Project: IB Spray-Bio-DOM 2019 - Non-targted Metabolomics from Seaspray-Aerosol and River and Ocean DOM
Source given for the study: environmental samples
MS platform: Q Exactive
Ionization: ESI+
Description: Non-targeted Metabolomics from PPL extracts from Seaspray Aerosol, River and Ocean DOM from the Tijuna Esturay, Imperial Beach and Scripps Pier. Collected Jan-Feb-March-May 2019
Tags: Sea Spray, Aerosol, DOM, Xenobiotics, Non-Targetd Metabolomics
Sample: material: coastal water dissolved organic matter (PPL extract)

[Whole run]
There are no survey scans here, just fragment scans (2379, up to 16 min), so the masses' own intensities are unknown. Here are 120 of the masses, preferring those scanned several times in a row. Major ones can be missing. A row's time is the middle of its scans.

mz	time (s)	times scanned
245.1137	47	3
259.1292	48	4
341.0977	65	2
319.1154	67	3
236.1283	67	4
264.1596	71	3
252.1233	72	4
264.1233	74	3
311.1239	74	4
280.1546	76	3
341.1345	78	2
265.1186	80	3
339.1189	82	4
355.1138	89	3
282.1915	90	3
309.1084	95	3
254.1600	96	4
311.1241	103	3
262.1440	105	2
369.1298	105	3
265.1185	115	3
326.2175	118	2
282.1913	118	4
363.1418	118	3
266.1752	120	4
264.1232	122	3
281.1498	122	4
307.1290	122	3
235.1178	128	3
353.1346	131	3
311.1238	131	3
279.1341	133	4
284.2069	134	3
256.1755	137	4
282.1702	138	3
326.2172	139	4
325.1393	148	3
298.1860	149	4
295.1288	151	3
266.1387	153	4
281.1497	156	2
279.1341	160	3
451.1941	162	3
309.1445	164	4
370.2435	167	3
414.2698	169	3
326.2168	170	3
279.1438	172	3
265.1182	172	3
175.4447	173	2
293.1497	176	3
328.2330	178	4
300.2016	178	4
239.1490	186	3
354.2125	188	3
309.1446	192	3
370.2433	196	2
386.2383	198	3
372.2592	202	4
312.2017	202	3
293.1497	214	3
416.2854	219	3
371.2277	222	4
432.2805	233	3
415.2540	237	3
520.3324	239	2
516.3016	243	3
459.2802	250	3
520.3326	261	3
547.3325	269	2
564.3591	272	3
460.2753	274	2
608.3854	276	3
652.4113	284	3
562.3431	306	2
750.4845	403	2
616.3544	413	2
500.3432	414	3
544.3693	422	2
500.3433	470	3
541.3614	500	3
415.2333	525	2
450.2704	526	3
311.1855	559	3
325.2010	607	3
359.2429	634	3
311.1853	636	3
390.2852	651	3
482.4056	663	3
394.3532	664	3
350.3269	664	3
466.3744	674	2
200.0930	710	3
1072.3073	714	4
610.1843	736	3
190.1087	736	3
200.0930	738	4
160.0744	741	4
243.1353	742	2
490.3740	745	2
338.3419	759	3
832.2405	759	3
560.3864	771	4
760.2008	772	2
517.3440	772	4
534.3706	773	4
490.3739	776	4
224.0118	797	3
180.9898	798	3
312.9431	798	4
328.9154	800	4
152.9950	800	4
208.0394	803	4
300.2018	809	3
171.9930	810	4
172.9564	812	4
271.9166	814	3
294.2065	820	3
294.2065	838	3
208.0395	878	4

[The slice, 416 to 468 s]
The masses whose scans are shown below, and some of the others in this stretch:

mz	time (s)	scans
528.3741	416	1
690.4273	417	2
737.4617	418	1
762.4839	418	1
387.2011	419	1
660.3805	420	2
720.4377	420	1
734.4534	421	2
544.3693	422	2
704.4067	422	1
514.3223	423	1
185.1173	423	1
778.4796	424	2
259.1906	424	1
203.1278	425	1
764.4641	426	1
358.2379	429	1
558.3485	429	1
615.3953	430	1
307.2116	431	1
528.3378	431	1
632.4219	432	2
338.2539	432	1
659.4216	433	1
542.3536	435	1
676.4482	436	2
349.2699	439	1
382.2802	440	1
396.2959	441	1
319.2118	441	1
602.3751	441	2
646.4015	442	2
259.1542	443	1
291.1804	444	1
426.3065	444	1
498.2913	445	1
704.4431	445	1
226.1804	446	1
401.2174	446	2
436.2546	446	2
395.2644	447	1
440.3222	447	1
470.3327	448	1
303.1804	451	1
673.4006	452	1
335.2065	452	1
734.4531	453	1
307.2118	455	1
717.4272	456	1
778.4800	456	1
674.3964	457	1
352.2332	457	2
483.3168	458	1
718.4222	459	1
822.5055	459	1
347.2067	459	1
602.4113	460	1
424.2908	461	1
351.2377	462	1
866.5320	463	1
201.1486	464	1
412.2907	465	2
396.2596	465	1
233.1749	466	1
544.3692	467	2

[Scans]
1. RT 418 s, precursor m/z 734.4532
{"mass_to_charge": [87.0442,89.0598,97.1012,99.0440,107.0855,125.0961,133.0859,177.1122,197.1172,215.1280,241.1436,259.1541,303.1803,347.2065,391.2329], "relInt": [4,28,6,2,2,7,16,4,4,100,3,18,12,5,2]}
C33H68NO16+; most likely C33H64O16 as [M+NH4]+. No structure assigned. (p = 0.87).
Assigned peaks:
- 89.0598: C4H9O2+
- 97.1012: C7H13+
- 125.0961: C8H13O+
- 177.1122: C8H17O4+
- 215.1280: C11H19O4+
- 259.1541: C13H23O5+
- 303.1803: C15H27O6+
- 347.2065: C17H31O7+

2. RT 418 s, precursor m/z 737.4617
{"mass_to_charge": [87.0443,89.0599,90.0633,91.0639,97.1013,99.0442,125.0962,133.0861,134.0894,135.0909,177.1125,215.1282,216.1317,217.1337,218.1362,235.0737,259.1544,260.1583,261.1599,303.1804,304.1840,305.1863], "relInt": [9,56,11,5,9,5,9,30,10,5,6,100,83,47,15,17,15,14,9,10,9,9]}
Fragments with one fitting formula: 125.0962 C8H13O+, 97.1013 C7H13+, 89.0599 C4H9O2+, 87.0443 C4H7O2+. Possible markers: 89.0599 (polyethylene glycol unit). No formula scored well. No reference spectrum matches.

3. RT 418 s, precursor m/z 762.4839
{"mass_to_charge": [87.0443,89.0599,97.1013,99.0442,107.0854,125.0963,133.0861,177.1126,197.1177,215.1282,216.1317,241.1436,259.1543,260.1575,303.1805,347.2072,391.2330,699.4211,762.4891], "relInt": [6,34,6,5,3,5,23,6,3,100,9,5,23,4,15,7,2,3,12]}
C35H72NO16+; most likely C35H68O16 as [M+NH4]+. No structure assigned. (p = 0.75).
Assigned peaks:
- 87.0443: C4H7O2+
- 89.0599: C4H9O2+
- 97.1013: C7H13+
- 99.0442: C5H7O2+
- 125.0963: C8H13O+
- 177.1126: C8H17O4+
- 215.1282: C11H19O4+
- 241.1436: C13H21O4+
- 259.1543: C13H23O5+
- 303.1805: C15H27O6+
- 347.2072: C17H31O7+
- 762.4891: C35H72NO16+ precursor

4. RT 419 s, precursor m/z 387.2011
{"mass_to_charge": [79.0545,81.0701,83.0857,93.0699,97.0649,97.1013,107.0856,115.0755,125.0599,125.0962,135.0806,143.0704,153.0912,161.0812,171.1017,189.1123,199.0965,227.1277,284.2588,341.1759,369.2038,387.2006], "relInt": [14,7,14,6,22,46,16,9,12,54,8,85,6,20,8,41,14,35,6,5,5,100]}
Best ion formula, uncertain: C19H31O8+. This scan alone may not settle the call. (p = 0.78).
Assigned peaks:
- 79.0545: C6H7+
- 81.0701: C6H9+
- 83.0857: C6H11+
- 93.0699: C7H9+
- 97.0649: C6H9O+
- 97.1013: C7H13+
- 107.0856: C8H11+
- 115.0755: C6H11O2+
- 125.0599: C7H9O2+
- 125.0962: C8H13O+
- 135.0806: C9H11O+
- 143.0704: C7H11O3+
- 153.0912: C9H13O2+
- 161.0812: C7H13O4+
- 171.1017: C9H15O3+
- 189.1123: C9H17O4+
- 199.0965: C10H15O4+
- 227.1277: C12H19O4+
- 387.2006: C19H31O8+ precursor

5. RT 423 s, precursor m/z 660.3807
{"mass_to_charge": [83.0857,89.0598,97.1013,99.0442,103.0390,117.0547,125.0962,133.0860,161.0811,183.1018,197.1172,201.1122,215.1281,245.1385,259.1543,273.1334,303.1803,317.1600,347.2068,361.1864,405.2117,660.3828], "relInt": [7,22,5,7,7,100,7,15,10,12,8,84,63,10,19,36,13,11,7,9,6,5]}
C29H58NO15+; most likely C29H54O15 as [M+NH4]+. No structure assigned. This scan alone may not settle the call. (p = 0.75).
Possible structures for C29H54O15 [M+NH4]+ (probability):
- O=C(O)CCCCCCCC(=O)OCCOCCOCCOCCOCCOCCOCCOCCOCCOCC(=O)O (in silico) 16%
- none of these 84%
Assigned peaks:
- 83.0857: C6H11+
- 89.0598: C4H9O2+
- 97.1013: C7H13+
- 99.0442: C5H7O2+
- 103.0390: C4H7O3+
- 117.0547: C5H9O3+
- 125.0962: C8H13O+
- 161.0811: C7H13O4+
- 183.1018: C10H15O3+
- 197.1172: C11H17O3+
- 201.1122: C10H17O4+
- 215.1281: C11H19O4+
- 245.1385: C12H21O5+
- 259.1543: C13H23O5+
- 273.1334: C13H21O6+
- 303.1803: C15H27O6+
- 317.1600: C15H25O7+
- 347.2068: C17H31O7+
- 361.1864: C17H29O8+
- 660.3828: C29H58NO15+ precursor

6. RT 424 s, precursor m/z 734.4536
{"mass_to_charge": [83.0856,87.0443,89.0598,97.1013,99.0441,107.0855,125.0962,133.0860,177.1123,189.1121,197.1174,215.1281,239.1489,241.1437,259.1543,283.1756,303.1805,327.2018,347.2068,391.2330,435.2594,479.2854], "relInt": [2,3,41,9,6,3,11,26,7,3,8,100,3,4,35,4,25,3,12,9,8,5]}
C33H68NO16+; most likely C33H64O16 as [M+NH4]+. No structure assigned. (p = 0.85).
Assigned peaks:
- 89.0598: C4H9O2+
- 97.1013: C7H13+
- 99.0441: C5H7O2+
- 125.0962: C8H13O+
- 177.1123: C8H17O4+
- 197.1174: C11H17O3+
- 215.1281: C11H19O4+
- 241.1437: C13H21O4+
- 259.1543: C13H23O5+
- 303.1805: C15H27O6+
- 347.2068: C17H31O7+
- 391.2330: C19H35O8+

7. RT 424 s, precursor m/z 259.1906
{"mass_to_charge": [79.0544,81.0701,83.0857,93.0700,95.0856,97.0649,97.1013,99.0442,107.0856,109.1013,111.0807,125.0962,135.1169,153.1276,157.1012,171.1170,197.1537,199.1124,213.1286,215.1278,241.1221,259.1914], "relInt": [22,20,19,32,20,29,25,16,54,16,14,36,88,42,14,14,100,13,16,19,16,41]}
C14H27O4+; most likely C14H26O4 as [M+H]+. No structure assigned. (p = 0.79).
Possible structures for C14H26O4 [M+H]+ (probability):
- C=CCCCCCCCC(=O)OCCOCCO (in silico) 13%
- none of these 87%
Assigned peaks:
- 79.0544: C6H7+
- 81.0701: C6H9+
- 83.0857: C6H11+
- 93.0700: C7H9+
- 95.0856: C7H11+
- 97.0649: C6H9O+
- 97.1013: C7H13+
- 99.0442: C5H7O2+
- 107.0856: C8H11+
- 109.1013: C8H13+
- 111.0807: C7H11O+
- 125.0962: C8H13O+
- 135.1169: C10H15+
- 153.1276: C10H17O+
- 157.1012: C12H13+
- 171.1170: C13H15+
- 197.1537: C12H21O2+ loss of C2H6O2
- 215.1278: C11H19O4+ loss of C3H8
- 259.1914: C14H27O4+ precursor

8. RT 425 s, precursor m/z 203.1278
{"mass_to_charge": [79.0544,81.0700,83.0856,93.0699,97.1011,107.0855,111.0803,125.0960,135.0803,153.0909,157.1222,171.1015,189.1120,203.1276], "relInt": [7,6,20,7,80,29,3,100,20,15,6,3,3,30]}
[M+H]+ of C10H18O4; a weak lead is COC(=O)CCCCCCCC(=O)O or something close to it. (p = 0.52).
Possible structures for C10H18O4 [M+H]+ (probability):
- COC(=O)CCCCCCCC(=O)O 39%
- Sebacic acid, O=C(O)CCCCCCCCC(=O)O 9%
- none of these 52%
Assigned peaks:
- 79.0544: C6H7+
- 81.0700: C6H9+
- 83.0856: C6H11+
- 93.0699: C7H9+
- 97.1011: C7H13+
- 107.0855: C8H11+
- 125.0960: C8H13O+ loss of C2H6O3
- 135.0803: C9H11O+
- 153.0909: C9H13O2+
- 157.1222: C9H17O2+ loss of CH2O2
- 203.1276: C10H19O4+ precursor

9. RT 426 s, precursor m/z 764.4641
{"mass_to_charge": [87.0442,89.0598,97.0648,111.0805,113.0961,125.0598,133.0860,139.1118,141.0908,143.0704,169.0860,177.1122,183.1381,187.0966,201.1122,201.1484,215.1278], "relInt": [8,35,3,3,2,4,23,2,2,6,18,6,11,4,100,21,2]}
C34H70NO17+; most likely C34H66O17 as [M+NH4]+. No structure assigned. (p = 0.81).
Possible structures for C34H66O17 [M+NH4]+ (probability):
- COC(=O)CCCCCC(=O)OCCOCCOCCOCCOCCOCCOCCOCCOCCOCCOCCOCCOCCO (in silico) 12%
- O=C(O)CCCCCCC(=O)OCCOCCOCCOCCOCCOCCOCCOCCOCCOCCOCCOCCOCCO (in silico) 4%
- none of these 84%
Assigned peaks:
- 87.0442: C4H7O2+
- 89.0598: C4H9O2+
- 125.0598: C7H9O2+
- 143.0704: C7H11O3+
- 169.0860: C9H13O3+
- 177.1122: C8H17O4+
- 183.1381: C11H19O2+
- 201.1122: C10H17O4+
- 201.1484: C11H21O3+

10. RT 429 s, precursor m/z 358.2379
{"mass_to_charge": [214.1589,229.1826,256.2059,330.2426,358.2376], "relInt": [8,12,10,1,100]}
Best ion formula, uncertain: C22H32NO3+. (p = 0.82).
Assigned peaks:
- 214.1589: C15H20N+
- 229.1826: C16H23N+•
- 256.2059: C18H26N+
- 330.2426: C21H32NO2+ loss of CO
- 358.2376: C22H32NO3+ precursor

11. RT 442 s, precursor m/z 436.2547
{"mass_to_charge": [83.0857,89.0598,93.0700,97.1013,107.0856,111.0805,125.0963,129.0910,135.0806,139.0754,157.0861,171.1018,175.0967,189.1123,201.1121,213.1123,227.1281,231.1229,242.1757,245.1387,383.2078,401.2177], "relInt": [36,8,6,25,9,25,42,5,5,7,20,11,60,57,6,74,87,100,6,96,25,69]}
Best ion formula, uncertain: C20H38NO9+.
Assigned peaks:
- 83.0857: C6H11+
- 89.0598: C4H9O2+
- 93.0700: C7H9+
- 97.1013: C7H13+
- 107.0856: C8H11+
- 111.0805: C7H11O+
- 125.0963: C8H13O+
- 129.0910: C7H13O2+
- 135.0806: C9H11O+
- 139.0754: C8H11O2+
- 157.0861: C8H13O3+
- 171.1018: C9H15O3+
- 175.0967: C8H15O4+
- 189.1123: C9H17O4+
- 201.1121: C10H17O4+
- 213.1123: C11H17O4+
- 227.1281: C12H19O4+
- 231.1229: C11H19O5+
- 242.1757: C13H24NO3+
- 245.1387: C12H21O5+
- 383.2078: C20H31O7+ loss of 2 H2O + NH3
- 401.2177: C20H33O8+ loss of H2O + NH3

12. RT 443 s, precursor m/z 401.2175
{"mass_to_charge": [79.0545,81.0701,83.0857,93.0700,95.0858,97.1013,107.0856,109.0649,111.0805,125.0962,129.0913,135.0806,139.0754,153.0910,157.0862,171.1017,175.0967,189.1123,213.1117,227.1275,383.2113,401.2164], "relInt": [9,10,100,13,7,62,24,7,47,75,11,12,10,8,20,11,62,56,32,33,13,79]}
Best ion formula, uncertain: C20H33O8+. (p = 0.70).
Assigned peaks:
- 79.0545: C6H7+
- 81.0701: C6H9+
- 83.0857: C6H11+
- 93.0700: C7H9+
- 95.0858: C7H11+
- 97.1013: C7H13+
- 107.0856: C8H11+
- 109.0649: C7H9O+
- 111.0805: C7H11O+
- 125.0962: C8H13O+
- 129.0913: C7H13O2+
- 135.0806: C9H11O+
- 139.0754: C8H11O2+
- 153.0910: C9H13O2+
- 157.0862: C8H13O3+
- 171.1017: C9H15O3+
- 175.0967: C8H15O4+
- 189.1123: C9H17O4+
- 213.1117: C11H17O4+
- 227.1275: C12H19O4+
- 401.2164: C20H33O8+ precursor

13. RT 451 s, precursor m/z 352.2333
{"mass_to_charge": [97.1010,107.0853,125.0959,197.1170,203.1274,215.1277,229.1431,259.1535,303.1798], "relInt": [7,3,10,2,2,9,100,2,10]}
Composition C16H34NO7+; not identified further. Some main peaks are unassigned, so the spectrum may be mixed.

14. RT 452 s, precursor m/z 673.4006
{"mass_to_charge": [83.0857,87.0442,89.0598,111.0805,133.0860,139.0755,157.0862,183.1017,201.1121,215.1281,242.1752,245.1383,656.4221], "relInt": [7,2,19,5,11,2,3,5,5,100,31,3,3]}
Best ion formula, uncertain: C31H61O15+. Another ion of the same compound would help confirm this. (p = 0.89).
Assigned peaks:
- 83.0857: C6H11+
- 89.0598: C4H9O2+
- 111.0805: C7H11O+
- 183.1017: C10H15O3+
- 201.1121: C10H17O4+
- 215.1281: C11H19O4+

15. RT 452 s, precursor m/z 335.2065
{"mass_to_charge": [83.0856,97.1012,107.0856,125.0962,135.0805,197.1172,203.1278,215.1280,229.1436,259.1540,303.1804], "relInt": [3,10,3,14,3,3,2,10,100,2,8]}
[M+H]+ of C16H30O7; a weak lead is O=C(O)CCCCCCCCC(=O)OCCOCCOCCO or something close to it. (p = 0.51).
Possible structures for C16H30O7 [M+H]+ (probability):
- O=C(O)CCCCCCCCC(=O)OCCOCCOCCO 37%
- COC(=O)CCCCCCCC(=O)OCCOCCOCCO (in silico) 6%
- none of these 57%
Assigned peaks:
- 97.1012: C7H13+
- 125.0962: C8H13O+
- 215.1280: C11H19O4+
- 229.1436: C12H21O4+
- 303.1804: C15H27O6+ loss of CH4O

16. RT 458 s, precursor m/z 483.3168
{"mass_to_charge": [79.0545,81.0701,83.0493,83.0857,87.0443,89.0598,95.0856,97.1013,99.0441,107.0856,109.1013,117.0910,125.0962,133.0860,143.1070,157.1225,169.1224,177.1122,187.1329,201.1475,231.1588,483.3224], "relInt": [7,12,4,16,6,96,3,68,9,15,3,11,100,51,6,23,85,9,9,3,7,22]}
Best ion formula, uncertain: C23H47O10+. Another ion of the same compound would help confirm this. (p = 0.84).
Assigned peaks:
- 79.0545: C6H7+
- 81.0701: C6H9+
- 83.0857: C6H11+
- 87.0443: C4H7O2+
- 89.0598: C4H9O2+
- 97.1013: C7H13+
- 99.0441: C5H7O2+
- 107.0856: C8H11+
- 117.0910: C6H13O2+
- 125.0962: C8H13O+
- 143.1070: C8H15O2+
- 157.1225: C9H17O2+
- 169.1224: C10H17O2+
- 177.1122: C8H17O4+
- 187.1329: C10H19O3+
- 231.1588: C12H23O4+
- 483.3224: C23H47O10+ precursor

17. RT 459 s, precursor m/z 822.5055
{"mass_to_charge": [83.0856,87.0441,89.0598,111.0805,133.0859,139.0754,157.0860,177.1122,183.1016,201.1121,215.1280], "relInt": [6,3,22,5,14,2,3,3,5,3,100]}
C37H76NO18+; most likely C37H72O18 as [M+NH4]+. No structure assigned. (p = 0.91).
Possible structures for C37H72O18 [M+NH4]+ (probability):
- O=C(O)CCCCCCCC(=O)OCCOCCOCCOCCOCCOCCOCCOCCOCCOCCOCCOCCOCCOCCO (in silico) 17%
- none of these 83%
Assigned peaks:
- 83.0856: C6H11+
- 89.0598: C4H9O2+
- 111.0805: C7H11O+
- 183.1016: C10H15O3+
- 215.1280: C11H19O4+

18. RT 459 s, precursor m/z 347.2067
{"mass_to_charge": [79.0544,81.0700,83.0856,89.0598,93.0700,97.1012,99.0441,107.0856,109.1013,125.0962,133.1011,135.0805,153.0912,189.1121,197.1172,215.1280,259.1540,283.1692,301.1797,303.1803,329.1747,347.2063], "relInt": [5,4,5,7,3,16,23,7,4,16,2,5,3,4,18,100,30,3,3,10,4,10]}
[M+H]+ of C17H30O7; a weak lead is 1,4,7,10,13-pentaoxacyclodocosane-14,22-dione, O=C1CCCCCCCC(=O)OCCOCCOCCOCCO1 or something close to it. (p = 0.51).
Possible structures (probability):
- 1,4,7,10,13-pentaoxacyclodocosane-14,22-dione, O=C1CCCCCCCC(=O)OCCOCCOCCOCCO1 as [M+H]+ 14%
- bis[2-(2-hydroxyethoxy)ethyl] nonanedioate, O=C(CCCCCCCC(=O)OCCOCCO)OCCOCCO as [M+H-H2O]+ 6%
- none of these 80%
Assigned peaks:
- 79.0544: C6H7+
- 83.0856: C6H11+
- 89.0598: C4H9O2+
- 97.1012: C7H13+
- 99.0441: C5H7O2+
- 107.0856: C8H11+
- 125.0962: C8H13O+
- 135.0805: C9H11O+
- 189.1121: C9H17O4+
- 197.1172: C11H17O3+
- 215.1280: C11H19O4+
- 259.1540: C13H23O5+ loss of C4H8O2
- 303.1803: C15H27O6+ loss of C2H4O
- 347.2063: C17H31O7+ precursor

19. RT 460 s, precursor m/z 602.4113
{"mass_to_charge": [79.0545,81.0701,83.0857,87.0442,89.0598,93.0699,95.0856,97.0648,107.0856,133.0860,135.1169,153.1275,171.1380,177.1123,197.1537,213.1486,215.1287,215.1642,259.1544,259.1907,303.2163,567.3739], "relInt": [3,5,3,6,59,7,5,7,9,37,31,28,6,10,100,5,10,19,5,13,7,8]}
C28H60NO12+; most likely C28H56O12 as [M+NH4]+. No structure assigned. (p = 1.00).
Assigned peaks:
- 81.0701: C6H9+
- 87.0442: C4H7O2+
- 89.0598: C4H9O2+
- 93.0699: C7H9+
- 95.0856: C7H11+
- 97.0648: C6H9O+
- 107.0856: C8H11+
- 135.1169: C10H15+
- 153.1275: C10H17O+
- 171.1380: C10H19O2+
- 177.1123: C8H17O4+
- 197.1537: C12H21O2+
- 213.1486: C12H21O3+
- 215.1287: C11H19O4+
- 215.1642: C12H23O3+
- 259.1544: C13H23O5+
- 259.1907: C14H27O4+
- 303.2163: C16H31O5+
- 567.3739: C28H55O11+ loss of H2O + NH3

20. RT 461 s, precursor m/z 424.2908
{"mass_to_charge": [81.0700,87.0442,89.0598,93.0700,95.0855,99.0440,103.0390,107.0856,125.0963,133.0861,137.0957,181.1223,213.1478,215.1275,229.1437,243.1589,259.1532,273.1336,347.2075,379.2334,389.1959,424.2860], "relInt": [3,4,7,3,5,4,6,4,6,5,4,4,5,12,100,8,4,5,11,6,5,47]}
Formula candidates: C20H42NO8+, score 0.58. Under C20H42NO8+: assigned ions: 379.2334 C18H35O8+, 347.2075 C17H31O7+, 229.1437 C12H21O4+, 215.1275 C11H19O4+, 213.1478 C12H21O3+, 125.0963 C8H13O+, 103.0390 C4H7O3+, 99.0440 C5H7O2+, 95.0855 C7H11+, 89.0598 C4H9O2+. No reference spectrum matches.

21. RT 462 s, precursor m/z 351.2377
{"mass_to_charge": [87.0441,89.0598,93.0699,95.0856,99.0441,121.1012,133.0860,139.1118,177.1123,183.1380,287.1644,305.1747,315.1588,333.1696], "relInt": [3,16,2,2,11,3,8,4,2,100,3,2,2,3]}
C17H35O7+; most likely C17H34O7 as [M+H]+. No structure assigned. (p = 0.83).
Assigned peaks:
- 89.0598: C4H9O2+
- 99.0441: C5H7O2+
- 139.1118: C9H15O+
- 183.1380: C11H19O2+

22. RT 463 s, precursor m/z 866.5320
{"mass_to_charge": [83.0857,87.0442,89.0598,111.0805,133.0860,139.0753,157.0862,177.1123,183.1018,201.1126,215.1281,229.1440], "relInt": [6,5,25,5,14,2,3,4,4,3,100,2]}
Best ion formula, uncertain: C39H80NO19+. (p = 0.69).
Possible structures for C39H76O19 [M+NH4]+ (probability):
- COC(=O)CCCCCCC(=O)OCCOCCOCCOCCOCCOCCOCCOCCOCCOCCOCCOCCOCCOCCOCCO (in silico) 14%
- none of these 86%
Assigned peaks:
- 83.0857: C6H11+
- 87.0442: C4H7O2+
- 89.0598: C4H9O2+
- 111.0805: C7H11O+
- 215.1281: C11H19O4+

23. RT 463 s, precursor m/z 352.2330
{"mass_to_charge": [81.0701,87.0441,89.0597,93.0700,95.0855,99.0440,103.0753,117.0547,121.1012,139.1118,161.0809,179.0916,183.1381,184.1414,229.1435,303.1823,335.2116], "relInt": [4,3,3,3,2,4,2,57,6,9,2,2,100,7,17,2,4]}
Comes out with scan 15, and the two masses fit one molecule, C16H30O7, as [M+H]+ there and [M+NH4]+ here. That would make the ion C16H34NO7+.
Assigned peaks:
- 117.0547: C5H9O3+
- 121.1012: C9H13+
- 139.1118: C9H15O+
- 183.1381: C11H19O2+

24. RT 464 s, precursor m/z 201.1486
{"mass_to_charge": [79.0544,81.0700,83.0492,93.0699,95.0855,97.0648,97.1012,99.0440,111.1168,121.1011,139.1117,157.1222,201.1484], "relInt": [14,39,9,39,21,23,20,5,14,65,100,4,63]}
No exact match. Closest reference: Sebacic acid, O=C(O)CCCCCCCCC(=O)O ([M+H-H2O]+ 185.1172), shifted by +16.0313 (+CH4). That gives C11H21O3+. The scaffold is a hypothesis.
Assigned peaks:
- 79.0544: C6H7+
- 81.0700: C6H9+
- 83.0492: C5H7O+
- 93.0699: C7H9+
- 95.0855: C7H11+
- 97.0648: C6H9O+
- 97.1012: C7H13+
- 111.1168: C8H15+ loss of C3H6O3
- 121.1011: C9H13+
- 139.1117: C9H15O+ loss of C2H6O2
- 157.1222: C9H17O2+ loss of C2H4O
- 201.1484: C11H21O3+ precursor

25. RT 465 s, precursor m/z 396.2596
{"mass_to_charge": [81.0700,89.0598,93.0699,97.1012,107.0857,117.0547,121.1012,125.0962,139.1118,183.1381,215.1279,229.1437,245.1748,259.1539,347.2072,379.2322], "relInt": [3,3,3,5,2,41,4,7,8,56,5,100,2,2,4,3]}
Composition C18H38NO8+; not identified further. Some main peaks are unassigned, so the spectrum may be mixed.

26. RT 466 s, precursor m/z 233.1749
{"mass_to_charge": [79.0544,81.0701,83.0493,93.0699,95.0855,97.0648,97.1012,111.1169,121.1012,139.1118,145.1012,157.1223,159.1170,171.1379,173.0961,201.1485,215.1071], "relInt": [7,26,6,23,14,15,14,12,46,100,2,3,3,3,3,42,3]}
C12H25O4+; most likely C12H24O4 as [M+H]+. No structure assigned. (p = 1.00).
Assigned peaks:
- 79.0544: C6H7+
- 81.0701: C6H9+
- 83.0493: C5H7O+
- 93.0699: C7H9+
- 95.0855: C7H11+
- 97.0648: C6H9O+
- 97.1012: C7H13+
- 111.1169: C8H15+
- 121.1012: C9H13+
- 139.1118: C9H15O+
- 201.1485: C11H21O3+ loss of CH4O

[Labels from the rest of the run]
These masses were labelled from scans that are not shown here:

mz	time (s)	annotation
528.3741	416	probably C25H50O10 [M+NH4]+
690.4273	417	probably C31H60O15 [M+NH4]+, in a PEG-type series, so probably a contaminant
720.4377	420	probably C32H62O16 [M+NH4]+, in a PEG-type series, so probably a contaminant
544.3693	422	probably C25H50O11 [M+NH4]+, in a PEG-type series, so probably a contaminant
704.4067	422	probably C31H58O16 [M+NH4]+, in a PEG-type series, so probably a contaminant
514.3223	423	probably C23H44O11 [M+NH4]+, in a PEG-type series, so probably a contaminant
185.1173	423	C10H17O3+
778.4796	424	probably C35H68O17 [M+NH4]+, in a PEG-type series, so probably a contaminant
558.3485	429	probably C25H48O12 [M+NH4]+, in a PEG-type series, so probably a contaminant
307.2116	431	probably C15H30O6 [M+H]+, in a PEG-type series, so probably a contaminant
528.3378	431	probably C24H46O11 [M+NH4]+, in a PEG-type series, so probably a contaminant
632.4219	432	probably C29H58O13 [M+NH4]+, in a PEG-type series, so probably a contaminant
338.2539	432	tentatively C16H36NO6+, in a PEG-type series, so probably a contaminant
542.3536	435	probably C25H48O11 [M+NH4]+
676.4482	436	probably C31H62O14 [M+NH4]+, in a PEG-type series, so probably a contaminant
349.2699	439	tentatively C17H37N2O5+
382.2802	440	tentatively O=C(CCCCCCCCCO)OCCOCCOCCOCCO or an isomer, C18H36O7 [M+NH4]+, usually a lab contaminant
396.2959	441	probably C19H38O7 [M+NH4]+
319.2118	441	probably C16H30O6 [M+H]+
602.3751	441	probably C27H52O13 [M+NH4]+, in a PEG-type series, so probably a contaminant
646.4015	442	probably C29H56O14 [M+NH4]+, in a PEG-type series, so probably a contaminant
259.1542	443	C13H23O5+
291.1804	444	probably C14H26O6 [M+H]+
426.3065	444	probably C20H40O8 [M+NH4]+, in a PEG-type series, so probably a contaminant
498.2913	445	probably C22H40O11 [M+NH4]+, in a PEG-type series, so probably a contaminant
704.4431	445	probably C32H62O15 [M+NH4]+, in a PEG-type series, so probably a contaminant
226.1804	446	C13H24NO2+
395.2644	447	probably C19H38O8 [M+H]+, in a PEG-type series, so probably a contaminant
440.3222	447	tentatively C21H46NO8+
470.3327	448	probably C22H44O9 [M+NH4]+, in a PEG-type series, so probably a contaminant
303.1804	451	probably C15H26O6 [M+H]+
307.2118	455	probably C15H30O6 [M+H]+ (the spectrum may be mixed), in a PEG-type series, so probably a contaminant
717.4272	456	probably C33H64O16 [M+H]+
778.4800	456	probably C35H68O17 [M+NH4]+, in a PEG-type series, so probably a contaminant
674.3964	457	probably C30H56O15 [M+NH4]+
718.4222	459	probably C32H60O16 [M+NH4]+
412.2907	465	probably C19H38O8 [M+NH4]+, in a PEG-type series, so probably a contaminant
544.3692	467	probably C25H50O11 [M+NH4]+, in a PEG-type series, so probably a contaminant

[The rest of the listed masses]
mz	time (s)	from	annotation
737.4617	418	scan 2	unknown
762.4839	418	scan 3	probably C35H68O16 [M+NH4]+, in a PEG-type series, so probably a contaminant
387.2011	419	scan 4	tentatively C19H31O8+
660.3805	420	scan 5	probably C29H54O15 [M+NH4]+, in a PEG-type series, so probably a contaminant
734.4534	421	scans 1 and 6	probably C33H64O16 [M+NH4]+, in a PEG-type series, so probably a contaminant
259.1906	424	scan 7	probably C14H26O4 [M+H]+
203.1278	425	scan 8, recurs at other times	tentatively COC(=O)CCCCCCCC(=O)O or an isomer, C10H18O4 [M+H]+ (perhaps background, or a peak's tail)
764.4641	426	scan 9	probably C34H66O17 [M+NH4]+, in a PEG-type series, so probably a contaminant
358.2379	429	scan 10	tentatively C22H32NO3+
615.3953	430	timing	probably [M+H]+ of the molecule that gives 632.4219 (C29H58O13), in a PEG-type series, so probably a contaminant
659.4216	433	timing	probably [M+H]+ of the molecule that gives 676.4482 (C31H62O14), in a PEG-type series, so probably a contaminant
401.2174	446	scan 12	tentatively C20H33O8+
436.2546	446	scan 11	tentatively C20H38NO9+
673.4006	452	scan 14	tentatively C31H61O15+
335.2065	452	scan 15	tentatively O=C(O)CCCCCCCCC(=O)OCCOCCOCCO or an isomer, C16H30O7 [M+H]+, usually a lab contaminant
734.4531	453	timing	probably [M+NH4]+ of the molecule that gives 717.4272 (C33H64O16)
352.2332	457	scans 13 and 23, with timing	probably [M+NH4]+ of the molecule that gives 335.2065 (tentatively O=C(O)CCCCCCCCC(=O)OCCOCCOCCO or an isomer), usually a lab contaminant
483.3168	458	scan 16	tentatively C23H47O10+, in a PEG-type series, so probably a contaminant
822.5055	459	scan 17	probably C37H72O18 [M+NH4]+, in a PEG-type series, so probably a contaminant
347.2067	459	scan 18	tentatively 1,4,7,10,13-pentaoxacyclodocosane-14,22-dione or an isomer, C17H30O7 [M+H]+, usually a lab contaminant
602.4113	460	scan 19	probably C28H56O12 [M+NH4]+, in a PEG-type series, so probably a contaminant
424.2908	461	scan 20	unknown
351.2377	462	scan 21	probably C17H34O7 [M+H]+, in a PEG-type series, so probably a contaminant
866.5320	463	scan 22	tentatively C39H80NO19+, in a PEG-type series, so probably a contaminant
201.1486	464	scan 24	C11H21O3+
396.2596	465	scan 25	probably C18H38NO8+ (the spectrum may be mixed)
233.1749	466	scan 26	probably C12H24O4 [M+H]+, in a PEG-type series, so probably a contaminant

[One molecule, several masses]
- At 432 s, 2 masses probably come from one molecule, C29H58O13, in a PEG-type series, so probably a contaminant: 632.4219 [M+NH4]+ and 615.3953 [M+H]+.
- At 436 s, 2 masses probably come from one molecule, C31H62O14, in a PEG-type series, so probably a contaminant: 676.4482 [M+NH4]+ and 659.4216 [M+H]+.
- At 452 s, 2 masses probably come from one molecule, tentatively O=C(O)CCCCCCCCC(=O)OCCOCCOCCO or an isomer (C16H30O7), usually a lab contaminant: 335.2065 [M+H]+ and 352.2332 [M+NH4]+.
- At 456 s, 2 masses probably come from one molecule, C33H64O16: 717.4272 [M+H]+ and 734.4531 [M+NH4]+.